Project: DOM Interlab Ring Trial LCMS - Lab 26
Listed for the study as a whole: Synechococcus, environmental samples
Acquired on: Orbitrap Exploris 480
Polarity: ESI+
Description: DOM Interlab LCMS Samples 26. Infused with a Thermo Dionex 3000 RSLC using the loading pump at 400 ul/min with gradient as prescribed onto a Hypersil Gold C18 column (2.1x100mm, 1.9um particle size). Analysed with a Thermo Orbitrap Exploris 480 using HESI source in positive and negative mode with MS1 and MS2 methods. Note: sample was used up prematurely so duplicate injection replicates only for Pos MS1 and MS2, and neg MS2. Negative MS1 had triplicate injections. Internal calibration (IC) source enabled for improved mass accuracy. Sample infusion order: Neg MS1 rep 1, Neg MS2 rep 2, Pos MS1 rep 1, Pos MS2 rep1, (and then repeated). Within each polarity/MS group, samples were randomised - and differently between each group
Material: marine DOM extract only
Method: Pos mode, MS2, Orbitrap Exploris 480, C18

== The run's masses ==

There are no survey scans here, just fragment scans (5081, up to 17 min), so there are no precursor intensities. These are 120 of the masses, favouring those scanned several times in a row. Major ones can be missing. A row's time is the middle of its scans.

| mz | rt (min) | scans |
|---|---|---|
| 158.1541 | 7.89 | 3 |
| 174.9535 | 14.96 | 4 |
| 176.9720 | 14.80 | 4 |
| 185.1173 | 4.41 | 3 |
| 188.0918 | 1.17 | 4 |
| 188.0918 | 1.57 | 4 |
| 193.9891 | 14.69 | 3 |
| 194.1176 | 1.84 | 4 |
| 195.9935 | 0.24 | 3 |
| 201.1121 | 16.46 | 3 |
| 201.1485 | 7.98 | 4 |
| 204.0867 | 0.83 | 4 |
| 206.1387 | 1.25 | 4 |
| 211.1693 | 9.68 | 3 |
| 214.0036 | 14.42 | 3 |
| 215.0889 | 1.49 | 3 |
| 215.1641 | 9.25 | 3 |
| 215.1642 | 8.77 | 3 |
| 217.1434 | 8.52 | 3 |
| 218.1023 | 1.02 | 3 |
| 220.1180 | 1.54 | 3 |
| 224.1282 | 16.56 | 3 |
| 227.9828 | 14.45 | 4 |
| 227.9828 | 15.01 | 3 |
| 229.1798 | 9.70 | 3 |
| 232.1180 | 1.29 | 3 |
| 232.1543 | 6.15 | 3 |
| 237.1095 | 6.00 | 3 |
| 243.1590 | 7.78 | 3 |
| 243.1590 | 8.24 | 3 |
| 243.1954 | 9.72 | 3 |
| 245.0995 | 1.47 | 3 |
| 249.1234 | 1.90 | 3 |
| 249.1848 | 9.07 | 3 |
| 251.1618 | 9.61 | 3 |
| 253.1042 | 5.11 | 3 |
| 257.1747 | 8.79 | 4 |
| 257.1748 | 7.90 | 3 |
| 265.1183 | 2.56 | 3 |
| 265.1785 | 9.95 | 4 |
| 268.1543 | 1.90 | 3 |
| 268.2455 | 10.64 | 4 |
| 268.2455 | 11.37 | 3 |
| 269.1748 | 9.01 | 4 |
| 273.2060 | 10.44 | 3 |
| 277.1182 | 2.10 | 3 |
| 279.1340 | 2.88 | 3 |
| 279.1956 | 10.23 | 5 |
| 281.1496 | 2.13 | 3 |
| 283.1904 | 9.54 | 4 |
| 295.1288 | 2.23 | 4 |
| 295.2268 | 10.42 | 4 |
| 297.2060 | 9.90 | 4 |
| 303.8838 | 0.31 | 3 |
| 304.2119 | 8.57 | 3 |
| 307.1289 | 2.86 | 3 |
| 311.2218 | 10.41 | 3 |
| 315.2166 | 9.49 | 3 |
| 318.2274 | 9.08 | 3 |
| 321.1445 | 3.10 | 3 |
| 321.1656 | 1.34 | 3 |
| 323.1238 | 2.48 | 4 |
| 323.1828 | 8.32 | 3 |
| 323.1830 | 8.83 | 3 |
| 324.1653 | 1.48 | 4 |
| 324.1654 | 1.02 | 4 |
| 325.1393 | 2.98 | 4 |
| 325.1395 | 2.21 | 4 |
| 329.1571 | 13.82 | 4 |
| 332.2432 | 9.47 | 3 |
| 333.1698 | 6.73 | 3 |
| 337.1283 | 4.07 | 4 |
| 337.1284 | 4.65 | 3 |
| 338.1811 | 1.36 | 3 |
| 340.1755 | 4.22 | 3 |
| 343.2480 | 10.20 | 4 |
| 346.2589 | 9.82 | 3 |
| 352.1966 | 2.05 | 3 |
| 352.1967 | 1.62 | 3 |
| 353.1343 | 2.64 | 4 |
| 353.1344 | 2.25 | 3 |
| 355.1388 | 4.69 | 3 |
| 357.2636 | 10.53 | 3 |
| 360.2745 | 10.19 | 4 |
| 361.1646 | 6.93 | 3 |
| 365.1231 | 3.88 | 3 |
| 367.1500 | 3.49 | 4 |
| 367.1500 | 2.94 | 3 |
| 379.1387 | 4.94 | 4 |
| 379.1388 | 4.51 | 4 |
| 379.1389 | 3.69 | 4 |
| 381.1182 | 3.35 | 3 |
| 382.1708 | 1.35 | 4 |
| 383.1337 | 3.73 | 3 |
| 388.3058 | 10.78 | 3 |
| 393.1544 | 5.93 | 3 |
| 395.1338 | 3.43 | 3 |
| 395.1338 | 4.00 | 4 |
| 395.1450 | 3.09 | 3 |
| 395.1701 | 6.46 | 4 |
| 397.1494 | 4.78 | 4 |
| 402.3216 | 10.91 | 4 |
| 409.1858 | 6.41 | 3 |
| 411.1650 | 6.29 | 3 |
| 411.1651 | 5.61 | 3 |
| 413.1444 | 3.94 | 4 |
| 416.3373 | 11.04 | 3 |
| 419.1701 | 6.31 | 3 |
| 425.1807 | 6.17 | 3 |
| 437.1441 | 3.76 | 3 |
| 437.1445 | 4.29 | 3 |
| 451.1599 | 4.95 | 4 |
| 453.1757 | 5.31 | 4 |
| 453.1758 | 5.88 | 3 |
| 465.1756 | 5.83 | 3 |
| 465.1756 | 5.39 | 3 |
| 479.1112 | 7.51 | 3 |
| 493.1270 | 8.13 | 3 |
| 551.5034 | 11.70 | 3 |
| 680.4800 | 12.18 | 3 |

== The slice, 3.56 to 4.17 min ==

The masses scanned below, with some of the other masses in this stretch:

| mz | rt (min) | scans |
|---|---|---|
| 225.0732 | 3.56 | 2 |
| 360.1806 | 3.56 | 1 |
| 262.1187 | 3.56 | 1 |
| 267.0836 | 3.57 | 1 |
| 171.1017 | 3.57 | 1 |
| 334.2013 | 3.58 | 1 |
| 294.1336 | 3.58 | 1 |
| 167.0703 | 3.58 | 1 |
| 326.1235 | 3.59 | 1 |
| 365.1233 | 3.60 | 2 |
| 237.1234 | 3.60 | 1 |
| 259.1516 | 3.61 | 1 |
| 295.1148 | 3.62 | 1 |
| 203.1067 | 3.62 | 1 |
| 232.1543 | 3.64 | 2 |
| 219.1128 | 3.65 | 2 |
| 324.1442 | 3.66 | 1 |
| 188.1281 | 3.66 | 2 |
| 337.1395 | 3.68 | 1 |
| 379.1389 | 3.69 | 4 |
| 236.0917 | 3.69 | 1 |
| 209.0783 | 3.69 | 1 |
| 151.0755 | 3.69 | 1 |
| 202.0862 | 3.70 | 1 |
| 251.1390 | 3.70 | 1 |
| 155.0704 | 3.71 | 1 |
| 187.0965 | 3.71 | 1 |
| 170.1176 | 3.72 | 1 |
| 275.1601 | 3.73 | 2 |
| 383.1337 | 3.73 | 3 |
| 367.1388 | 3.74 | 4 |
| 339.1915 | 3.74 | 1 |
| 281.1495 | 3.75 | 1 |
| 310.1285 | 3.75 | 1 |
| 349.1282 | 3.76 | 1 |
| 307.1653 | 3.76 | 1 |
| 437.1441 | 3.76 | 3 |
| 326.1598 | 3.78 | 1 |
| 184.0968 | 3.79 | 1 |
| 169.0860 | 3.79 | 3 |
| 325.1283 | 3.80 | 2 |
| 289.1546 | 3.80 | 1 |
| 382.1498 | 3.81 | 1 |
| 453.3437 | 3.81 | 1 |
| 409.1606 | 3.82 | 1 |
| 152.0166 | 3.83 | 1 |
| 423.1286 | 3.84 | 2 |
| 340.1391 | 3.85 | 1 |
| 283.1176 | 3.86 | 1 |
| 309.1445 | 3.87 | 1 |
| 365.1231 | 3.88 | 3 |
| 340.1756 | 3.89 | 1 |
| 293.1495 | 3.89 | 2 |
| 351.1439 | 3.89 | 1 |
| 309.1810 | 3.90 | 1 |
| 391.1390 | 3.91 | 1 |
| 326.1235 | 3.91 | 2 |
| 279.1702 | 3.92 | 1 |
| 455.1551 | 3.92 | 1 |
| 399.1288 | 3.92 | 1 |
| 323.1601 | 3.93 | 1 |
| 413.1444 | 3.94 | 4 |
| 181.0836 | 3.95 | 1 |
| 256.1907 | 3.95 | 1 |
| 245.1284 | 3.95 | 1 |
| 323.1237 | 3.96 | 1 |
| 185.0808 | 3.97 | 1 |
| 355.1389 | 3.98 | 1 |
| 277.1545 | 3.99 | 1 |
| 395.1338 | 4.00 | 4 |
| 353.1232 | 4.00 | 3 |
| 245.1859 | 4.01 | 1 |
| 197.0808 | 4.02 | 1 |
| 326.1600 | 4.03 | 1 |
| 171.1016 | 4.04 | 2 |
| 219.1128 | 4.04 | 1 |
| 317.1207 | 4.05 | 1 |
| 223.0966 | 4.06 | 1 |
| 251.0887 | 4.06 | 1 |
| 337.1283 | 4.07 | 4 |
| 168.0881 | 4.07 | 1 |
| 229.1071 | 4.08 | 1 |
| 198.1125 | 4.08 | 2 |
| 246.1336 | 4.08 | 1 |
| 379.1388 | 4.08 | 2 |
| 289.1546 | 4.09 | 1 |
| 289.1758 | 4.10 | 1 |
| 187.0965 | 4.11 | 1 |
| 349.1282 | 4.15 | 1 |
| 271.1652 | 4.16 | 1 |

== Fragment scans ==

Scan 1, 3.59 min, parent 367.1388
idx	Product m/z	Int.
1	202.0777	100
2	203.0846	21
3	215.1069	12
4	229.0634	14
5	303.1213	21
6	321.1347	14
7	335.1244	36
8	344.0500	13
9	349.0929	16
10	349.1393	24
No confident match or formula.

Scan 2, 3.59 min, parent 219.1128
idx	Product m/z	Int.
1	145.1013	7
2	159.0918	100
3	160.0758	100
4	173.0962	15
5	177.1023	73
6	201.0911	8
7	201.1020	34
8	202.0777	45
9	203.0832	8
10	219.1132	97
Tentatively N-Acetylserotonin, CC(=O)NCCc1c[nH]c2ccc(O)cc12 or a related isomer (C12H14N2O2, [M+H]+). (p = 0.51).
Fragment ions:
  145.1013: C11H13+ (loss of CH2N2O2)
  159.0918: C10H11N2+ (loss of C2H4O2)
  160.0758: C10H10NO+ (loss of C2H5NO)
  177.1023: C10H13N2O+ (loss of C2H2O)
  201.1020: C12H13N2O+ (loss of H2O)
  219.1132: C12H15N2O2+ precursor
Ranked candidates for C12H14N2O2 [M+H]+:
  N-Acetylserotonin, CC(=O)NCCc1c[nH]c2ccc(O)cc12 (0.09)
  N-[2-(2-oxo-1,3-dihydroindol-3-yl)ethyl]acetamide, CC(=O)NCCC1C(=O)Nc2ccccc21 (0.09)
  1-acetyl-1,2,3,3a,8,8ahexahydropyrrolo[2,3-b]indol-3a-ol, CC(=O)N1CCC2(O)c3ccccc3NC12 (0.04)
  not listed (0.78)

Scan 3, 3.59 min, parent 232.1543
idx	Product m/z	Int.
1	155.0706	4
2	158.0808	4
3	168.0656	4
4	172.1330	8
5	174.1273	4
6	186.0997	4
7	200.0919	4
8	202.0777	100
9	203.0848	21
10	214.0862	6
Composition C11H22NO4+; not identified further. This scan alone may not settle the call.

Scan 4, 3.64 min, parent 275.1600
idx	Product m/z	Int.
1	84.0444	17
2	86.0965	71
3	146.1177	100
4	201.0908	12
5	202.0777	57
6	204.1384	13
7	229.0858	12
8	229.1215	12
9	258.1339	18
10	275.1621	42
Ion C12H23N2O5+, likely [M+H]+ of C12H22N2O5; structure open. (p = 0.94).
Fragment ions:
  84.0444: C4H6NO+
  86.0965: C5H12N+
  146.1177: C7H16NO2+
  258.1339: C12H20NO5+ (loss of NH3)
  275.1621: C12H23N2O5+ precursor

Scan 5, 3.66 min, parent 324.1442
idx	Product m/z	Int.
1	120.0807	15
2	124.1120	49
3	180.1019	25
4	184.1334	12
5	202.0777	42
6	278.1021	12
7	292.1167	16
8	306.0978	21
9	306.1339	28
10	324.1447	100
Ion C16H22NO6+, likely [M+H]+ of C16H21NO6; structure open. (p = 0.84).
Fragment ions:
  120.0807: C8H10N+
  124.1120: C8H14N+
  180.1019: C10H14NO2+
  184.1334: C10H18NO2+
  278.1021: C14H16NO5+ (loss of C2H6O)
  306.1339: C16H20NO5+ (loss of H2O)
  324.1447: C16H22NO6+ precursor

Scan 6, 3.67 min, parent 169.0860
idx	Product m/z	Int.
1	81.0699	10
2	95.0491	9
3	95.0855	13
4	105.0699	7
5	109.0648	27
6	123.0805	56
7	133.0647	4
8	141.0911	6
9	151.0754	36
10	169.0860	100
Composition C9H13O3+; not identified further. (p = 1.00).
Fragment ions:
  81.0699: C6H9+ (loss of C3H4O3)
  95.0491: C6H7O+ (loss of C3H6O2)
  95.0855: C7H11+ (loss of C2H2O3)
  105.0699: C8H9+ (loss of CH2O2 + H2O)
  109.0648: C7H9O+ (loss of C2H4O2)
  133.0647: C9H9O+ (loss of 2 H2O)
  141.0911: C8H13O2+ (loss of CO)
  151.0754: C9H11O2+ (loss of H2O)
  169.0860: C9H13O3+ precursor

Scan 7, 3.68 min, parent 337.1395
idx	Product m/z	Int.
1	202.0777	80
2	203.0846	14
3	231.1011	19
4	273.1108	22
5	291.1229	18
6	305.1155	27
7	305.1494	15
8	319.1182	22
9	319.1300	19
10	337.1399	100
Best ion formula, uncertain: C16H21N2O6+.

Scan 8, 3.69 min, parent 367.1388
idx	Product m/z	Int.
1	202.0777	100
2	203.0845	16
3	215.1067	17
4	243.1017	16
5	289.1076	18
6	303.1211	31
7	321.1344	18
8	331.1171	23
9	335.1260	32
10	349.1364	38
Ion C18H23O8+, likely [M+H]+ of C18H22O8; structure open. (p = 0.88).
Fragment ions:
  215.1067: C14H15O2+
  243.1017: C15H15O3+
  289.1076: C16H17O5+ (loss of C2H6O3)
  331.1171: C18H19O6+ (loss of 2 H2O)

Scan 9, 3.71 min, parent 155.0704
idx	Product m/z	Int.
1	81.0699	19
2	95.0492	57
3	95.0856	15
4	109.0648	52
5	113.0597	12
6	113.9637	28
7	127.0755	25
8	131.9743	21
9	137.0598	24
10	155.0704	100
Composition C8H11O3+; not identified further. (p = 0.99).
Fragment ions:
  81.0699: C6H9+ (loss of C2H2O3)
  95.0492: C6H7O+ (loss of C2H4O2)
  109.0648: C7H9O+ (loss of CH2O2)
  113.0597: C6H9O2+ (loss of C2H2O)
  127.0755: C7H11O2+ (loss of CO)
  137.0598: C8H9O2+ (loss of H2O)
  155.0704: C8H11O3+ precursor

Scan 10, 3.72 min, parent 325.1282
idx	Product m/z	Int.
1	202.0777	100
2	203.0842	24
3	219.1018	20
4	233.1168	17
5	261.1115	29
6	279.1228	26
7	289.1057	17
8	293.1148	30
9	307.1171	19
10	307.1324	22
Ion C16H21O7+, likely [M+H]+ of C16H20O7; structure open.

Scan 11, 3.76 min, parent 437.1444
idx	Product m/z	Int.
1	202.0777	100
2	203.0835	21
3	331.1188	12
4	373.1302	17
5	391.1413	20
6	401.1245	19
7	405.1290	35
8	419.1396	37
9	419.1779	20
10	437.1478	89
Unassigned.

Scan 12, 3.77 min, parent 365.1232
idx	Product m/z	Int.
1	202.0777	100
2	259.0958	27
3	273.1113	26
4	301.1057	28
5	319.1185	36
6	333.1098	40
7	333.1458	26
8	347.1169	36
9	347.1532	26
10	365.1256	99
Neutral losses: CH2O2 to 319.1185.

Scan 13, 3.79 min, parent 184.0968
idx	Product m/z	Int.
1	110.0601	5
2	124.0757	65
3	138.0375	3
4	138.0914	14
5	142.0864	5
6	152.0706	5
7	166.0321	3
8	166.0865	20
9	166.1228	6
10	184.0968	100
Composition C9H14NO3+; not identified further. (p = 1.00).
Fragment ions:
  110.0601: C6H8NO+ (loss of C3H6O2)
  124.0757: C7H10NO+ (loss of C2H4O2)
  138.0914: C8H12NO+ (loss of CH2O2)
  142.0864: C7H12NO2+ (loss of C2H2O)
  152.0706: C8H10NO2+ (loss of CH4O)
  166.0865: C9H12NO2+ (loss of H2O)
  184.0968: C9H14NO3+ precursor

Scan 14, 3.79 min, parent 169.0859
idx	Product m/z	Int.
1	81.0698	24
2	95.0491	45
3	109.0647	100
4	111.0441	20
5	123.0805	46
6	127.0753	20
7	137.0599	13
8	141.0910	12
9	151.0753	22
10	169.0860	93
Composition C9H13O3+; not identified further. (p = 1.00).
Fragment ions:
  81.0698: C6H9+ (loss of C3H4O3)
  95.0491: C6H7O+ (loss of C3H6O2)
  109.0647: C7H9O+ (loss of C2H4O2)
  111.0441: C6H7O2+ (loss of C3H6O)
  127.0753: C7H11O2+ (loss of C2H2O)
  137.0599: C8H9O2+ (loss of CH4O)
  141.0910: C8H13O2+ (loss of CO)
  151.0753: C9H11O2+ (loss of H2O)
  169.0860: C9H13O3+ precursor
Ranked candidates for C9H12O3 [M+H]+:
  3-methyl-2-(3-oxobutyl)-2H-furan-5-one, CC(=O)CCC1OC(=O)C=C1C (0.09)
  Epoxyoxophorone, CC1(C)CC(=O)C2OC2(C)C1=O (0.04)
  2-(3-oxobutyl)cyclopentane-1,3-dione, CC(=O)CCC1C(=O)CCC1=O (0.03)
  CC(=O)CCC1=C(C)COC1=O (in silico) (0.03)
  not listed (0.81)

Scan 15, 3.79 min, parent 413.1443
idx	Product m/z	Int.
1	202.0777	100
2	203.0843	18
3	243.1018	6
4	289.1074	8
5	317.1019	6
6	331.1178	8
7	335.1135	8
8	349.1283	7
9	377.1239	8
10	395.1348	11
Ion C19H25O10+, likely [M+H]+ of C19H24O10; structure open. (p = 0.75).
Fragment ions:
  243.1018: C15H15O3+
  289.1074: C16H17O5+
  317.1019: C17H17O6+
  331.1178: C18H19O6+
  349.1283: C18H21O7+ (loss of CH2O2 + H2O)
  377.1239: C19H21O8+ (loss of 2 H2O)

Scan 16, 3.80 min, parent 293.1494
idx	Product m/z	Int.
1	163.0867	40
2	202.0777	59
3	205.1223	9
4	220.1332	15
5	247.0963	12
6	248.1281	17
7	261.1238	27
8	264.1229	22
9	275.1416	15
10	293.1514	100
Neutral losses: CH4O to 261.1238, CH3NO to 248.1281.

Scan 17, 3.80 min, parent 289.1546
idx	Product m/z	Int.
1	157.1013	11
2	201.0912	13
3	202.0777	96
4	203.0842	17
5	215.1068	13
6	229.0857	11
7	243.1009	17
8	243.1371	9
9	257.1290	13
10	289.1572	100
Neutral losses: CH4O to 257.1290. Formula candidates: C16H21N2O3+, score 0.68. The first would be C16H20N2O3 as [M+H]+. Under C16H21N2O3+: fragment formulas: 257.1290 C15H17N2O2+, 243.1009 C15H15O3+, 229.0857 C14H13O3+, 215.1068 C14H15O2+, 201.0912 C13H13O2+, 157.1013 C12H13+.

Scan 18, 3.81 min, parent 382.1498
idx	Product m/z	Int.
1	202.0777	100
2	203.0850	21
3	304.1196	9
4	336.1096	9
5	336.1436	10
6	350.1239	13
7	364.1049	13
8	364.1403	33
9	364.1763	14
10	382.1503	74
Best ion formula, uncertain: C18H24NO8+. (p = 0.62).
Fragment ions:
  336.1436: C17H22NO6+ (loss of CH2O2)
  350.1239: C17H20NO7+ (loss of CH4O)
  382.1503: C18H24NO8+ precursor

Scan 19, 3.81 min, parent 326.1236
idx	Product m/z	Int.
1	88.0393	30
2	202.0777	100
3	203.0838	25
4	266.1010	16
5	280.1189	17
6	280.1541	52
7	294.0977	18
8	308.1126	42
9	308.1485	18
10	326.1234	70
Best ion formula, uncertain: C15H20NO7+.

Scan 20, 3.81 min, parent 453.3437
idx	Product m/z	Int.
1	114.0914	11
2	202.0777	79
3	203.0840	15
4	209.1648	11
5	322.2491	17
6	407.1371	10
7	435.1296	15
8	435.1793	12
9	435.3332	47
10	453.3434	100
Tentatively O=C1CCCCCNC(=O)CCCCCNC(=O)CCCCCNC(=O)CCCCCN1 or a related isomer (C24H44N4O4, [M+H]+). (p = 0.50).
Fragment ions:
  114.0914: C6H12NO+
  209.1648: C12H21N2O+
  322.2491: C18H32N3O2+
  435.3332: C24H43N4O3+ (loss of H2O)
  453.3434: C24H45N4O4+ precursor
Ranked candidates for C24H44N4O4 [M+H]+:
  O=C1CCCCCNC(=O)CCCCCNC(=O)CCCCCNC(=O)CCCCCN1 (0.16)
  not listed (0.84)

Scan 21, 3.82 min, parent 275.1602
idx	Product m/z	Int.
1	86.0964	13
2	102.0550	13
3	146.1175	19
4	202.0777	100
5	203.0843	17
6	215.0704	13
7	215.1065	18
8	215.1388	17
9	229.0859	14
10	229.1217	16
Composition C12H23N2O5+; not identified further. This scan alone may not settle the call.

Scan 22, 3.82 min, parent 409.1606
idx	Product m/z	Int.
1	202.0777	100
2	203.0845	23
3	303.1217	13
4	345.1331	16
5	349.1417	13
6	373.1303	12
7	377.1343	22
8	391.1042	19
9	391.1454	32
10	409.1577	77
Neutral losses: CH4O to 377.1343.

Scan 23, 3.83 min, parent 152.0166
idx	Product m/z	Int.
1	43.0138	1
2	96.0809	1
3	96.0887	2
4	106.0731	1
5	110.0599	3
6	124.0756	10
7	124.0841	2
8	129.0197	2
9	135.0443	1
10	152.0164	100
No confident match or formula.

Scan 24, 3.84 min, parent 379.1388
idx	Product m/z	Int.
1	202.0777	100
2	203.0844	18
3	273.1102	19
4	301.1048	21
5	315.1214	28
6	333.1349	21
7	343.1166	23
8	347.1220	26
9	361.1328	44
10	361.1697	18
Neutral losses: 2 H2O to 343.1166.

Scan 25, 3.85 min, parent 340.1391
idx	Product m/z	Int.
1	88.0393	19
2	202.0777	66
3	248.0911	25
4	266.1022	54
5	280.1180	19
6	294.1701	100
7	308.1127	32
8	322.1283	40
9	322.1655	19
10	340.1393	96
Composition C16H22NO7+; not identified further. (p = 0.99).
Fragment ions:
  88.0393: C3H6NO2+
  248.0911: C13H14NO4+ (loss of C3H8O3)
  266.1022: C13H16NO5+ (loss of C3H6O2)
  280.1180: C14H18NO5+ (loss of C2H4O2)
  308.1127: C15H18NO6+ (loss of CH4O)
  322.1283: C16H20NO6+ (loss of H2O)
  340.1393: C16H22NO7+ precursor

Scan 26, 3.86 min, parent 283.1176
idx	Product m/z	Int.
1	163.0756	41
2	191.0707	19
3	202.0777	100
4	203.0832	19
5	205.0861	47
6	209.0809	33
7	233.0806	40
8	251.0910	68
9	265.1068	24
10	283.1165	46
Ion C14H19O6+, likely [M+H]+ of C14H18O6; structure open. (p = 0.85).
Fragment ions:
  163.0756: C10H11O2+
  191.0707: C11H11O3+ (loss of C3H8O3)
  205.0861: C12H13O3+ (loss of C2H6O3)
  209.0809: C11H13O4+ (loss of C3H6O2)
  233.0806: C13H13O4+
  251.0910: C13H15O5+ (loss of CH4O)
  265.1068: C14H17O5+ (loss of H2O)
  283.1165: C14H19O6+ precursor

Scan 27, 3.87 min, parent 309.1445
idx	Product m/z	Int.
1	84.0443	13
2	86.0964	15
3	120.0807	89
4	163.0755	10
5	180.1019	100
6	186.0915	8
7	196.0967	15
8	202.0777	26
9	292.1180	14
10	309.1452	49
Ion C15H21N2O5+, likely [M+H]+ of C15H20N2O5; structure open. (p = 0.94). Class: Carboxylic acids and derivatives.
Fragment ions:
  84.0443: C4H6NO+
  86.0964: C5H12N+
  120.0807: C8H10N+
  163.0755: C10H11O2+
  180.1019: C10H14NO2+
  186.0915: C12H12NO+
  196.0967: C10H14NO3+
  292.1180: C15H18NO5+ (loss of NH3)
  309.1452: C15H21N2O5+ precursor
Ranked candidates for C15H20N2O5 [M+H]+:
  COC(=O)C(Cc1ccccc1)NC(=O)CCC(N)C(=O)O (in silico) (0.23)
  not listed (0.77)

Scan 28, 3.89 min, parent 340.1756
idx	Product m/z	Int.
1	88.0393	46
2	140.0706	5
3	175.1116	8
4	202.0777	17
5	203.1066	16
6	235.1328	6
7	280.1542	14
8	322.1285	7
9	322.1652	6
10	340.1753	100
Ion C17H26NO6+, likely [M+H]+ of C17H25NO6; structure open. (p = 0.85).
Fragment ions:
  88.0393: C3H6NO2+
  140.0706: C7H10NO2+
  175.1116: C12H15O+
  203.1066: C13H15O2+
  235.1328: C14H19O3+
  280.1542: C15H22NO4+ (loss of C2H4O2)
  322.1652: C17H24NO5+ (loss of H2O)
  340.1753: C17H26NO6+ precursor

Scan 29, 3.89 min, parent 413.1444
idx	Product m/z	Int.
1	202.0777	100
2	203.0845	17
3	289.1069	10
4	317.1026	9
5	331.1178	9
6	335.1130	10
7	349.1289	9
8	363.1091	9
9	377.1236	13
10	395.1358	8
Ion C19H25O10+, likely [M+H]+ of C19H24O10; structure open. (p = 0.75).
Fragment ions:
  289.1069: C16H17O5+
  317.1026: C17H17O6+
  331.1178: C18H19O6+
  335.1130: C17H19O7+ (loss of C2H6O3)
  349.1289: C18H21O7+ (loss of CH2O2 + H2O)
  377.1236: C19H21O8+ (loss of 2 H2O)

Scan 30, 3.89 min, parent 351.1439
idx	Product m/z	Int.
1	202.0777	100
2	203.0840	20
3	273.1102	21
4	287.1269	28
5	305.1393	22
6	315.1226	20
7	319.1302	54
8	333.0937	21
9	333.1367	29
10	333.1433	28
Ion C18H23O7+, likely [M+H]+ of C18H22O7; structure open. (p = 0.94).
Fragment ions:
  287.1269: C17H19O4+ (loss of CH2O2 + H2O)
  305.1393: C17H21O5+ (loss of CH2O2)
  315.1226: C18H19O5+ (loss of 2 H2O)

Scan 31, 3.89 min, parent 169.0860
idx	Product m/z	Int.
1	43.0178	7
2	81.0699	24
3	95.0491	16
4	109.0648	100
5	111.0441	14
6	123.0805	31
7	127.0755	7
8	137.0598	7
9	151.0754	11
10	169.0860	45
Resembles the [M+H-H2O]+ spectrum of Vanylglycol (COc1cc(C(O)CO)ccc1O, m/z 167.0703); the precursor differs by +H2. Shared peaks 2, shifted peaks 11. That gives C9H13O3+. The link is tentative.
Fragment ions:
  81.0699: C6H9+ (loss of C3H4O3)
  95.0491: C6H7O+ (loss of C3H6O2)
  109.0648: C7H9O+ (loss of C2H4O2)
  111.0441: C6H7O2+ (loss of C3H6O)
  127.0755: C7H11O2+ (loss of C2H2O)
  137.0598: C8H9O2+ (loss of CH4O)
  151.0754: C9H11O2+ (loss of H2O)
  169.0860: C9H13O3+ precursor

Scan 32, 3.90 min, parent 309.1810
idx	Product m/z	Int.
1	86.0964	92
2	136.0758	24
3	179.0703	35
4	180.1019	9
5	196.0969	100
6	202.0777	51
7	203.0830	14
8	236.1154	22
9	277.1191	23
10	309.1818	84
Ion C16H25N2O4+, likely [M+H]+ of C16H24N2O4; structure open. (p = 0.95). Class: Carboxylic acids and derivatives.
Fragment ions:
  86.0964: C5H12N+
  136.0758: C8H10NO+
  179.0703: C10H11O3+
  180.1019: C10H14NO2+
  196.0969: C10H14NO3+
  236.1154: C12H16N2O3+•
  309.1818: C16H25N2O4+ precursor
Ranked candidates for C16H24N2O4 [M+H]+:
  COC(=O)C(Cc1ccc(O)cc1)NC(=O)C(N)CC(C)C (0.18)
  not listed (0.82)

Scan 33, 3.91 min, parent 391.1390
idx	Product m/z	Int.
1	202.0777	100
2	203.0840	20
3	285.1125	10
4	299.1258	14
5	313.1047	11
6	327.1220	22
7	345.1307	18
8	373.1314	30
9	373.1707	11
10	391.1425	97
Neutral losses: CH2O2 + H2O to 327.1220. Formula candidates: C12H29N2O8P2+, score 0.21.

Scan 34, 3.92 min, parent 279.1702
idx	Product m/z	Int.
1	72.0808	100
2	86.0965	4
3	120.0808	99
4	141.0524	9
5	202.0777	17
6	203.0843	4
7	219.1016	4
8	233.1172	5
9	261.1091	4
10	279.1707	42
Ion C15H23N2O3+, likely [M+H]+ of C15H22N2O3; structure open. (p = 0.92).
Fragment ions:
  72.0808: C4H10N+
  120.0808: C8H10N+
  219.1016: C13H15O3+ (loss of C2H8N2)
  233.1172: C14H17O3+ (loss of CH6N2)
  279.1707: C15H23N2O3+ precursor

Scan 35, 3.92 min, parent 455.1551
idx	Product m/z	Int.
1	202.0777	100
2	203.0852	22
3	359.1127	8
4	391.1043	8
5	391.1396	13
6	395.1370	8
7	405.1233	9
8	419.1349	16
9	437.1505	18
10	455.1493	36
Best ion formula, uncertain: C21H27O11+. (p = 0.71).
Fragment ions:
  359.1127: C19H19O7+
  391.1396: C20H23O8+ (loss of CH2O2 + H2O)
  455.1493: C21H27O11+ precursor

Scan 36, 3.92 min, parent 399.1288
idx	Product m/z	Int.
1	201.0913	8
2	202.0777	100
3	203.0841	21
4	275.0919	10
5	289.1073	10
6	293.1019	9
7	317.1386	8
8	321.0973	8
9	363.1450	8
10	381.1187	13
Best ion formula, uncertain: C18H23O10+. (p = 0.57).
Fragment ions:
  201.0913: C13H13O2+
  275.0919: C15H15O5+
  289.1073: C16H17O5+
  293.1019: C15H17O6+
  321.0973: C16H17O7+ (loss of C2H6O3)
  381.1187: C18H21O9+ (loss of H2O)

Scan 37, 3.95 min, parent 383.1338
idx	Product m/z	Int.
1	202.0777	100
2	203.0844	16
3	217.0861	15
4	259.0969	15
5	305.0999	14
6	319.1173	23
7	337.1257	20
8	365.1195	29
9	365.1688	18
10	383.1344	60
Ion C18H23O9+, likely [M+H]+ of C18H22O9; structure open. (p = 0.91).
Fragment ions:
  217.0861: C13H13O3+
  259.0969: C15H15O4+
  319.1173: C17H19O6+ (loss of CH2O2 + H2O)
  383.1344: C18H23O9+ precursor

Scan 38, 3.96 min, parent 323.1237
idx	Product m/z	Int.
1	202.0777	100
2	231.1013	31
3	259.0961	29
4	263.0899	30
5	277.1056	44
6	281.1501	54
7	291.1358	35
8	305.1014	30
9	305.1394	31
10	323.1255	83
Best ion formula, uncertain: C15H19N2O6+. This spectrum alone may not be enough to confirm it.

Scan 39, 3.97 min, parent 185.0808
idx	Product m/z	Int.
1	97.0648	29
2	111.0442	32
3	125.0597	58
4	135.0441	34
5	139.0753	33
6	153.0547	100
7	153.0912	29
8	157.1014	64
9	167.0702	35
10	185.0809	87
Ion C9H13O4+, likely [M+H]+ of C9H12O4; structure open. (p = 0.74).
Fragment ions:
  97.0648: C6H9O+ (loss of C3H4O3)
  111.0442: C6H7O2+ (loss of C3H6O2)
  125.0597: C7H9O2+ (loss of C2H4O2)
  135.0441: C8H7O2+
  139.0753: C8H11O2+ (loss of CH2O2)
  153.0547: C8H9O3+ (loss of CH4O)
  167.0702: C9H11O3+ (loss of H2O)
  185.0809: C9H13O4+ precursor
Ranked candidates for C9H12O4 [M+H]+:
  COc1cc(=O)oc(C)c1CCO (0.04)
  methyl 2-acetyl-5-oxocyclopentane-1-carboxylate, COC(=O)C1C(=O)CCC1C(C)=O (0.04)
  nigrosporione A, COC1=CC(=O)C2(C)COC(O)C12 (0.03)
  not listed (0.89)

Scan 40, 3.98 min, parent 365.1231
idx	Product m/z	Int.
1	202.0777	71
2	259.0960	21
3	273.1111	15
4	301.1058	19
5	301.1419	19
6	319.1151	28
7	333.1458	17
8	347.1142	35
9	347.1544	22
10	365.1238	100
Composition C18H21O8+; not identified further. (p = 0.99).
Fragment ions:
  259.0960: C15H15O4+
  365.1238: C18H21O8+ precursor

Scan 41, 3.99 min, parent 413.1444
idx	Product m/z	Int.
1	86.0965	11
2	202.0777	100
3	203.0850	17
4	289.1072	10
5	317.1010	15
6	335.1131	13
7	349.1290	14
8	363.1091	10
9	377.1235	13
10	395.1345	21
Formula only (level 4): C19H24O10, [M+H]+.
Fragment ions:
  289.1072: C16H17O5+
  317.1010: C17H17O6+
  335.1131: C17H19O7+ (loss of C2H6O3)
  349.1290: C18H21O7+ (loss of CH2O2 + H2O)
  377.1235: C19H21O8+ (loss of 2 H2O)
  395.1345: C19H23O9+ (loss of H2O)

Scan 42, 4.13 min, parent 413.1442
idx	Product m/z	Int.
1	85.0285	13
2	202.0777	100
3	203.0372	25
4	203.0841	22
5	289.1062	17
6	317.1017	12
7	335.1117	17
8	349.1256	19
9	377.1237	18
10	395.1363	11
Ion C19H25O10+, likely [M+H]+ of C19H24O10; structure open. (p = 0.73).
Fragment ions:
  85.0285: C4H5O2+
  289.1062: C16H17O5+
  317.1017: C17H17O6+
  335.1117: C17H19O7+ (loss of C2H6O3)
  377.1237: C19H21O8+ (loss of 2 H2O)

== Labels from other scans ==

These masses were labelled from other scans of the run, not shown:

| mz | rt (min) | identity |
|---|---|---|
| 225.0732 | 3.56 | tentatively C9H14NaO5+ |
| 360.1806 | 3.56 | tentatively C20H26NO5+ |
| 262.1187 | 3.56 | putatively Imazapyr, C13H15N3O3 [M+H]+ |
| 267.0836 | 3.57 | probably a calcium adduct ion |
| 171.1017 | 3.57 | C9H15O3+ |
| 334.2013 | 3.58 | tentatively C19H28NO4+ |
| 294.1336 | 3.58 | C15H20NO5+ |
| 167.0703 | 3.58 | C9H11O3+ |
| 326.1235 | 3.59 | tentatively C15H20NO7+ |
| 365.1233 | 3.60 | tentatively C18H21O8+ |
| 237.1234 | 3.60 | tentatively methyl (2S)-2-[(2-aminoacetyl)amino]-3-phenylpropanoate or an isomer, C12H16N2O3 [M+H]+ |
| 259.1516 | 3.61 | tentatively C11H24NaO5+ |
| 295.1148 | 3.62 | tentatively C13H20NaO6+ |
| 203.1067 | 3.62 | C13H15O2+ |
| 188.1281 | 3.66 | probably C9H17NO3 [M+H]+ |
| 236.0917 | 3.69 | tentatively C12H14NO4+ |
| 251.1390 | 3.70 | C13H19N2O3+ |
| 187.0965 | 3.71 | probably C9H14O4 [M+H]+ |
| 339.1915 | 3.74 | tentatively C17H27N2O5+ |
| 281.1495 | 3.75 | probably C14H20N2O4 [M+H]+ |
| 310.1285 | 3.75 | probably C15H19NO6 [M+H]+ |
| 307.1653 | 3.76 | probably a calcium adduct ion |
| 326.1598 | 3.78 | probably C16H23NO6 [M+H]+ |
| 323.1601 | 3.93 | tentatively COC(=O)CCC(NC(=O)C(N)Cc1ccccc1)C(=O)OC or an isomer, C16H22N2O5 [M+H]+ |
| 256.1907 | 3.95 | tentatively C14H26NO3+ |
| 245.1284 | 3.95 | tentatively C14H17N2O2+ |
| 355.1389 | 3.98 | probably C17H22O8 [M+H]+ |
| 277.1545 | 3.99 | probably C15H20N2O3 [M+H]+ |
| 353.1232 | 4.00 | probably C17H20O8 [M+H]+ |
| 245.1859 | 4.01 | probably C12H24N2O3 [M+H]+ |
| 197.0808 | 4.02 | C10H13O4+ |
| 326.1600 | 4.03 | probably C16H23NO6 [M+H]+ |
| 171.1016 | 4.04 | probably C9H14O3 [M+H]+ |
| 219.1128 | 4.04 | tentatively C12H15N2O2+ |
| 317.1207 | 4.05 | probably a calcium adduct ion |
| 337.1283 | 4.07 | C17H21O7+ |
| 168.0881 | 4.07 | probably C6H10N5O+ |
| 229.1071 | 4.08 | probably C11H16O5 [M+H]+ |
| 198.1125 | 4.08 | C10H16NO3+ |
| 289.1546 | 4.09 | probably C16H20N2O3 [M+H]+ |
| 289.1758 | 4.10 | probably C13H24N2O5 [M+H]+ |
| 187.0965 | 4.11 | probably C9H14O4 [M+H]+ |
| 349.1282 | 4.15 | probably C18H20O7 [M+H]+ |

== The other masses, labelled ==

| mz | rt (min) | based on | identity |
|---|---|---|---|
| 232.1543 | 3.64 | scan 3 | probably C11H22NO4+ |
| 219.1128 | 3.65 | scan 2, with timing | tentatively N-Acetylserotonin or an isomer, C12H14N2O2 [M+H]+, though it may just be [M+H-H2O]+ of the molecule that gives 237.1234 (C12H16N2O3) |
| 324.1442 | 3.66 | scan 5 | probably C16H21NO6 [M+H]+ |
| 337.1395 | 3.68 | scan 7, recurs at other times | tentatively C16H21N2O6+ (perhaps background, or a peak's tail) |
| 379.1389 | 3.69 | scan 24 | unknown |
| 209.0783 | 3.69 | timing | probably [M+Na]+ of the molecule that gives 187.0965 (C9H14O4) |
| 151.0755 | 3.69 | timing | probably [M+H-2H2O]+ of the molecule that gives 187.0965 (C9H14O4) |
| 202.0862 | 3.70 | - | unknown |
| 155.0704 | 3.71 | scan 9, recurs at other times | C8H11O3+ (perhaps background, or a peak's tail) |
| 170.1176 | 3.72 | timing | probably [M+H-H2O]+ of the molecule that gives 188.1281 (C9H17NO3) |
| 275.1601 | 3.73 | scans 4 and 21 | probably C12H22N2O5 [M+H]+ |
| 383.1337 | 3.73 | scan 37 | probably C18H22O9 [M+H]+ |
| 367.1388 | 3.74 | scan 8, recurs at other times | probably C18H22O8 [M+H]+ (perhaps background, or a peak's tail) |
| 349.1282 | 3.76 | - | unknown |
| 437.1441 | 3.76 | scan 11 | unknown |
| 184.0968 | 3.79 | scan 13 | C9H14NO3+ |
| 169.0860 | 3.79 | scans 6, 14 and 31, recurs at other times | C9H13O3+ (perhaps background, or a peak's tail) |
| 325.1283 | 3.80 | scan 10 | probably C16H20O7 [M+H]+ |
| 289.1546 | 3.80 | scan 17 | unknown |
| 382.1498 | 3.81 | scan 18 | tentatively C18H24NO8+ |
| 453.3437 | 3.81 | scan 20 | tentatively O=C1CCCCCNC(=O)CCCCCNC(=O)CCCCCNC(=O)CCCCCN1 or an isomer, C24H44N4O4 [M+H]+, usually a lab contaminant |
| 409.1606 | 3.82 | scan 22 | unknown |
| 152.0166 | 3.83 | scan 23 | unknown |
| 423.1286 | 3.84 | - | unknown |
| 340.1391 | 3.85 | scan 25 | C16H22NO7+ |
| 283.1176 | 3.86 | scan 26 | probably C14H18O6 [M+H]+ |
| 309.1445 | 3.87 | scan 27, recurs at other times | probably C15H20N2O5 [M+H]+ (perhaps background, or a peak's tail) |
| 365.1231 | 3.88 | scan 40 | C18H21O8+ |
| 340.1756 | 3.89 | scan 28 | probably C17H25NO6 [M+H]+ |
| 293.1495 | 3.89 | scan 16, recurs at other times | unknown (perhaps background, or a peak's tail) |
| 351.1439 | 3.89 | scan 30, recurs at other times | probably C18H22O7 [M+H]+ (perhaps background, or a peak's tail) |
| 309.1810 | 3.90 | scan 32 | probably C16H24N2O4 [M+H]+ |
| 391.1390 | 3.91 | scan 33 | unknown |
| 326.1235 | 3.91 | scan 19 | tentatively C15H20NO7+ |
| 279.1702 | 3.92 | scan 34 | probably C15H22N2O3 [M+H]+ |
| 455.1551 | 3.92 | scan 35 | tentatively C21H27O11+ |
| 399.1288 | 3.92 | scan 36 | tentatively C18H23O10+ |
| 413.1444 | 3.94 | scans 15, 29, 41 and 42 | probably C19H24O10 [M+H]+ |
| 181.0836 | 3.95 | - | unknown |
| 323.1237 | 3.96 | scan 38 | tentatively C15H19N2O6+ |
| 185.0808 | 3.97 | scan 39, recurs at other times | probably C9H12O4 [M+H]+ (perhaps background, or a peak's tail) |
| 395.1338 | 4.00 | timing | probably [M+H-H2O]+ of the molecule that gives 413.1444 (C19H24O10) |
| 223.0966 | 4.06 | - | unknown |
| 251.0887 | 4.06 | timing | probably [M+Na]+ of the molecule that gives 229.1071 (C11H16O5) |
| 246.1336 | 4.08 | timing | probably [M+NH4]+ of the molecule that gives 229.1071 (C11H16O5) |
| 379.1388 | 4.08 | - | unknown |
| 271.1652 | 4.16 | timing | probably [M+H-H2O]+ of the molecule that gives 289.1758 (C13H24N2O5) |

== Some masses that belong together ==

- At 3.66 min, 2 masses probably come from one molecule, C9H17NO3: 188.1281 [M+H]+ and 170.1176 [M+H-H2O]+.
- At 3.71 min, 3 masses probably come from one molecule, C9H14O4: 187.0965 [M+H]+, 209.0783 [M+Na]+ and 151.0755 [M+H-2H2O]+.
- At 3.94 min, 2 masses probably come from one molecule, C19H24O10: 413.1444 [M+H]+ and 395.1338 [M+H-H2O]+.
- At 4.08 min, 3 masses probably come from one molecule, C11H16O5: 229.1071 [M+H]+, 251.0887 [M+Na]+ and 246.1336 [M+NH4]+.
- At 4.10 min, 2 masses probably come from one molecule, C13H24N2O5: 289.1758 [M+H]+ and 271.1652 [M+H-H2O]+.